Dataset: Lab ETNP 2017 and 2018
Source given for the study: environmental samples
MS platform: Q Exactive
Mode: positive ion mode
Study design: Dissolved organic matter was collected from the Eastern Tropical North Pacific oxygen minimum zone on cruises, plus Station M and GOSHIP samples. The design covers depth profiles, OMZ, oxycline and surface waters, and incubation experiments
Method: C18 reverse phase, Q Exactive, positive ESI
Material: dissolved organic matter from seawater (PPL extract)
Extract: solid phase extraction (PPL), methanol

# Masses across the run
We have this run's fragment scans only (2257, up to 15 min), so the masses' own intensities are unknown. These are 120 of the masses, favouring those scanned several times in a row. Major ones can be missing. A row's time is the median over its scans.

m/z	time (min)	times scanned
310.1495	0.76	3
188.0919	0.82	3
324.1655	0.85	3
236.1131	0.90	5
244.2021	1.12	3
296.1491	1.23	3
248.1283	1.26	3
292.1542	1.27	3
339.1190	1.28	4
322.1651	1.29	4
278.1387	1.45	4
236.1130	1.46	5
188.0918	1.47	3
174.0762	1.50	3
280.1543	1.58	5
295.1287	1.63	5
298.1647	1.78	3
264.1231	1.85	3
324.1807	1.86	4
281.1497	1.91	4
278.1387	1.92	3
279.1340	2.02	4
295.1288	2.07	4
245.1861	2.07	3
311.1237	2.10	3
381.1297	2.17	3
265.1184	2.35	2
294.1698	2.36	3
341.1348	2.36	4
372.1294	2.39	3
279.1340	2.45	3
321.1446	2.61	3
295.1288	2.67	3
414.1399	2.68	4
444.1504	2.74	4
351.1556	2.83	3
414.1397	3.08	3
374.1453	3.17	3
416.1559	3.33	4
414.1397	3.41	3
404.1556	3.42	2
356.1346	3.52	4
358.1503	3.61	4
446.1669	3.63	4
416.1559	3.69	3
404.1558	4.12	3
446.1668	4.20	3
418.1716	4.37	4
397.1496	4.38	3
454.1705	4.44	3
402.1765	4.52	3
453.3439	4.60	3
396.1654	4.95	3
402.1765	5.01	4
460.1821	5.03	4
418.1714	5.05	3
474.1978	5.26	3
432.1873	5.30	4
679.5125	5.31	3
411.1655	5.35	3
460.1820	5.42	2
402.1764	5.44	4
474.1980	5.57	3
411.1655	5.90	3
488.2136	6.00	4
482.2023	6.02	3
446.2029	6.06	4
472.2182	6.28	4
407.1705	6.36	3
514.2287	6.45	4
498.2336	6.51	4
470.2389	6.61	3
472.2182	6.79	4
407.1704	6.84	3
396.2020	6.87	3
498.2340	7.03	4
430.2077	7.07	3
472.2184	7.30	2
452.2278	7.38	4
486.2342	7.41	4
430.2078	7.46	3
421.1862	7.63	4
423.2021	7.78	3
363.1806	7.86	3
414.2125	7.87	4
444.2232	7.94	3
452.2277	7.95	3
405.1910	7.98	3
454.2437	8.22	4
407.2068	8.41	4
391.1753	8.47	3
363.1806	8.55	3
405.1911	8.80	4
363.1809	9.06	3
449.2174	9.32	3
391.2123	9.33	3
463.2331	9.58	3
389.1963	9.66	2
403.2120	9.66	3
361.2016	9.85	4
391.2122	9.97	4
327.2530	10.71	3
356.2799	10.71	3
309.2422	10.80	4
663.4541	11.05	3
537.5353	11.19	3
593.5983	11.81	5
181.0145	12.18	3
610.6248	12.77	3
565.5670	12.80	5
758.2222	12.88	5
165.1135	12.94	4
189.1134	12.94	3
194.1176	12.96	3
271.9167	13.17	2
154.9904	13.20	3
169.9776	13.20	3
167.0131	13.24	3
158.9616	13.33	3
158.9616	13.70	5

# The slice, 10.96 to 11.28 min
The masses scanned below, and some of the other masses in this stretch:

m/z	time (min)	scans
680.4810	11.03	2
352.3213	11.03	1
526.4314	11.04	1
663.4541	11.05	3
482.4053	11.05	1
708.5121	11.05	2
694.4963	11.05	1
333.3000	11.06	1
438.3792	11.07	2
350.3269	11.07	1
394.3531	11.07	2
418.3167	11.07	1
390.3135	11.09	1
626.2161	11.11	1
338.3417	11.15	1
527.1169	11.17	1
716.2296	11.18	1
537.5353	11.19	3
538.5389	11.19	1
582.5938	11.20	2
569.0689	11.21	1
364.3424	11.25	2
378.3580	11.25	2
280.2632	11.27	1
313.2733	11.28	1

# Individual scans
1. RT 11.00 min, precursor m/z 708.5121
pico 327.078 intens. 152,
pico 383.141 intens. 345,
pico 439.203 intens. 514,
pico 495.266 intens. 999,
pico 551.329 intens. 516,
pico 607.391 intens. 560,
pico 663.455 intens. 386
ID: Losses from the precursor: C2H7N to 663.455. Formula candidates: C44H71NO4P+ 0.12.

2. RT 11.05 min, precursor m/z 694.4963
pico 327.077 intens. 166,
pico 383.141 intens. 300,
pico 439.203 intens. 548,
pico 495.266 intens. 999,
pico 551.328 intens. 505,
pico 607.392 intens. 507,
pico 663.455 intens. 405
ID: Losses from the precursor: CH5N to 663.455. Formula candidates: C43H69NO4P+ 0.12.

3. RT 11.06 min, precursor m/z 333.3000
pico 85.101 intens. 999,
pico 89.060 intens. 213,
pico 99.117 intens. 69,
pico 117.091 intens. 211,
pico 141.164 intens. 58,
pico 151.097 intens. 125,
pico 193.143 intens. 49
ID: Likely formula C19H40O4 ([M+H]+, ion C19H41O4+). (p = 0.99).
Assigned peaks: 85.101 C6H13+ | 99.117 C7H15+ | 117.091 C6H13O2+ | 141.164 C10H21+ | 151.097 C6H15O4+ | 193.143 C9H21O4+
Candidates for C19H40O4 [M+H]+, with the chance of each: 1-[1-(1-decoxypropan-2-yloxy)propan-2-yloxy]propan-2-ol, CCCCCCCCCCOCC(C)OCC(C)OCC(C)O: 0.26 | 2-[2-(2-tridecoxyethoxy)ethoxy]ethanol, CCCCCCCCCCCCCOCCOCCOCCO: 0.11 | CC(CO)OCC(C)OCC(C)OC(C)(C)C(C)CC(C)(C)C: 0.03 | not listed: 0.60

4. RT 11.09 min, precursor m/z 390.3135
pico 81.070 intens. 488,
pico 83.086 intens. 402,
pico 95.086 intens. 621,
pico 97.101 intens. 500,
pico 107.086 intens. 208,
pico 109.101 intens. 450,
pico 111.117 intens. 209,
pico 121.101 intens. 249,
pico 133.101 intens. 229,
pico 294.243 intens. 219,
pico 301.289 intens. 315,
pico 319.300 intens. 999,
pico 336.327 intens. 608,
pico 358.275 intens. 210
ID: Fragments with one fitting formula: 133.101 C10H13+, 121.101 C9H13+, 111.117 C8H15+, 109.101 C8H13+, 107.086 C8H11+, 97.101 C7H13+, 95.086 C7H11+, 83.086 C6H11+, 81.070 C6H9+.

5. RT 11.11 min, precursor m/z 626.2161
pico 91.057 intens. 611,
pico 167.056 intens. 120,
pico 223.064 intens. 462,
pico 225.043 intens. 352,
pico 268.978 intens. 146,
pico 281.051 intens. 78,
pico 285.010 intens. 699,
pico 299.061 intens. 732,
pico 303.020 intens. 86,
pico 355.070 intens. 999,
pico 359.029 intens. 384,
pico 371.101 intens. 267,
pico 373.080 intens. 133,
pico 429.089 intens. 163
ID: Reads as siloxane background ion. (p = 0.95)

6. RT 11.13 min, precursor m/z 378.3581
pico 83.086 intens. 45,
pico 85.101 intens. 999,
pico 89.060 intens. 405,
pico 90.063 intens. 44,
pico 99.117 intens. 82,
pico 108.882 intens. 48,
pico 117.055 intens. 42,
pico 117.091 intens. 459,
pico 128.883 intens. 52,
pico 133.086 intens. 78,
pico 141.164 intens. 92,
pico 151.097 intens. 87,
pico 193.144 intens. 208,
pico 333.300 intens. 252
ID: Tentative composition C21H48NO4+. (p = 0.65).
Assigned peaks: 83.086 C6H11+ | 85.101 C6H13+ | 99.117 C7H15+ | 117.055 C5H9O3+ | 117.091 C6H13O2+ | 141.164 C10H21+ | 151.097 C6H15O4+ | 193.144 C9H21O4+ | 333.300 C19H41O4+
Candidates for C21H44O4 [M+NH4]+, with the chance of each: 1-[2-[2-(2-propoxyethoxy)ethoxy]ethoxy]dodecane, CCCCCCCCCCCCOCCOCCOCCOCCC: 0.17 | not listed: 0.83

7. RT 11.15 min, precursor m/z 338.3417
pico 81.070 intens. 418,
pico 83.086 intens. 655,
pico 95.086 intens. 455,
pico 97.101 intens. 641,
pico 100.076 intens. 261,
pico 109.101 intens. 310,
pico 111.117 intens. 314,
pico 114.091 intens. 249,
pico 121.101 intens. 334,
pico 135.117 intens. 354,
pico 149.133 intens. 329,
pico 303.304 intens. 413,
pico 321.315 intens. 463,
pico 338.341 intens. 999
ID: Likely formula C22H43NO ([M+H]+, ion C22H44NO+). (p = 0.98).
Assigned peaks: 81.070 C6H9+ | 83.086 C6H11+ | 95.086 C7H11+ | 97.101 C7H13+ | 100.076 C5H10NO+ | 109.101 C8H13+ | 111.117 C8H15+ | 114.091 C6H12NO+ | 121.101 C9H13+ | 135.117 C10H15+ | 149.133 C11H17+ | 303.304 C22H39+ | 321.315 C22H41O+ | 338.341 C22H44NO+ (precursor)

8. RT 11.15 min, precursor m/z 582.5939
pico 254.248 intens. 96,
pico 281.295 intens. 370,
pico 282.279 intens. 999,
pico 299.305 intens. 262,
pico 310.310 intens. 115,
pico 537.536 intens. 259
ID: Tentatively N-[2-(hexadecanoylamino)ethyl]octadecanamide, CCCCCCCCCCCCCCCCCC(=O)NCCNC(=O)CCCCCCCCCCCCCCC or a related isomer (C36H72N2O2, [M+NH4]+). (p = 0.64).
Assigned peaks: 254.248 C16H32NO+ | 281.295 C18H37N2+ | 282.279 C18H36NO+ | 299.305 C18H39N2O+ | 310.310 C20H40NO+ | 537.536 C34H69N2O2+

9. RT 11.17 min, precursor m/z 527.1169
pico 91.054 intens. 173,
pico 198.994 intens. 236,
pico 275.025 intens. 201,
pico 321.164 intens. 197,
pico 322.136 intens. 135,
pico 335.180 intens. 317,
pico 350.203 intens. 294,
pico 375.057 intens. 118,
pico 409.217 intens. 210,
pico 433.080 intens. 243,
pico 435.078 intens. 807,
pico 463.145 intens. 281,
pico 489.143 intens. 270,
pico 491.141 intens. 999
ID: Losses from the precursor: HCl to 491.141. Fragments with one fitting formula: 91.054 C7H7+. Commonly read as 91.054 (benzyl or tropylium), though other structures fit.

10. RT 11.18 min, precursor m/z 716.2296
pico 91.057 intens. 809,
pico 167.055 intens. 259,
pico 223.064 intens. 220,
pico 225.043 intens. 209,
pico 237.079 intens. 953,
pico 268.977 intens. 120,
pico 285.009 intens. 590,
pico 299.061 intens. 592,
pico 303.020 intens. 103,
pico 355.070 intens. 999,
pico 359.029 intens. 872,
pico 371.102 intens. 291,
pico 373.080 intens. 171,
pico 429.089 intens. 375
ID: Reads as siloxane background ion. (p = 0.95)

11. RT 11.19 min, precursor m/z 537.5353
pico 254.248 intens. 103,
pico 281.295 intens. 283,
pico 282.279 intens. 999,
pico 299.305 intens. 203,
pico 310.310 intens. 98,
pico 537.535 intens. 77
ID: Tentatively N-[2-(hexadecanoylamino)ethyl]hexadecanamide, CCCCCCCCCCCCCCCC(=O)NCCNC(=O)CCCCCCCCCCCCCCC or a related isomer (C34H68N2O2, [M+H]+). (p = 0.57).
Assigned peaks: 254.248 C16H32NO+ | 281.295 C18H37N2+ | 282.279 C18H36NO+ | 299.305 C18H39N2O+ | 310.310 C20H40NO+ | 537.535 C34H69N2O2+ (precursor)

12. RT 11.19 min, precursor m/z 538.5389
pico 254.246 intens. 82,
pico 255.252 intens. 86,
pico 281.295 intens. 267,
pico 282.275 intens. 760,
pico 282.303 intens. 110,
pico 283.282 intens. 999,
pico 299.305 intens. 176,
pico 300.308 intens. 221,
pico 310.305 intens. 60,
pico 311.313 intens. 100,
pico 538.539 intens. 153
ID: Composition C34H69N2O2+; not identified further. The selected precursor is its M+1 isotope peak.

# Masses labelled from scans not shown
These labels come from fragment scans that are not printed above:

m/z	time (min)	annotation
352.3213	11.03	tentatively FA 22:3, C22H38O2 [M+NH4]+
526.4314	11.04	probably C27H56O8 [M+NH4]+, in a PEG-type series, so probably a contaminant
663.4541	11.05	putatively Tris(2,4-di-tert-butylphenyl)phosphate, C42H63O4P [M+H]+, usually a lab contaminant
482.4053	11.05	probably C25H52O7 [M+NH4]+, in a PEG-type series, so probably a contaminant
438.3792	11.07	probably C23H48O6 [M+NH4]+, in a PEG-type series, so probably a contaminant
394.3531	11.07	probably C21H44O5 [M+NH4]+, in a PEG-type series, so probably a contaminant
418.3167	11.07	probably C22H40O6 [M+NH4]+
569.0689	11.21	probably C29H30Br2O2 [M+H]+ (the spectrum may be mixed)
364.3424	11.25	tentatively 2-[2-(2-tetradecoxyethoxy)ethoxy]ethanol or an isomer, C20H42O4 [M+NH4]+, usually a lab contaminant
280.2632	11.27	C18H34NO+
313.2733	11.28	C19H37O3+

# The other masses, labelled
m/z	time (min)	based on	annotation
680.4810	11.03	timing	probably [M+NH4]+ of the molecule that gives 663.4541 (putatively Tris(2,4-di-tert-butylphenyl)phosphate), usually a lab contaminant
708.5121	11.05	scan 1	unlabelled
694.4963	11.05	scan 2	unlabelled
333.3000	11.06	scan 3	probably C19H40O4 [M+H]+
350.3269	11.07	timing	probably [M+NH4]+ of the molecule that gives 333.3000 (C19H40O4)
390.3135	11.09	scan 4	unlabelled
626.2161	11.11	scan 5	probably a siloxane background ion
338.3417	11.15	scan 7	probably C22H43NO [M+H]+
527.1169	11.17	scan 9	unlabelled
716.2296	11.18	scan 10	probably a siloxane background ion
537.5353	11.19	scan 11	tentatively N-[2-(hexadecanoylamino)ethyl]hexadecanamide or an isomer, C34H68N2O2 [M+H]+, usually a lab contaminant
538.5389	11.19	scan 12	perhaps an isotope peak of C34H69N2O2+
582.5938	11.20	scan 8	tentatively N-[2-(hexadecanoylamino)ethyl]octadecanamide or an isomer, C36H72N2O2 [M+NH4]+, usually a lab contaminant
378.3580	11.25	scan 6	tentatively C21H48NO4+

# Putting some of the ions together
- At 11.05 min, 2 masses probably come from one molecule, putatively Tris(2,4-di-tert-butylphenyl)phosphate (C42H63O4P), usually a lab contaminant: 663.4541 [M+H]+ and 680.4810 [M+NH4]+.
- At 11.06 min, 2 masses probably come from one molecule, C19H40O4: 333.3000 [M+H]+ and 350.3269 [M+NH4]+.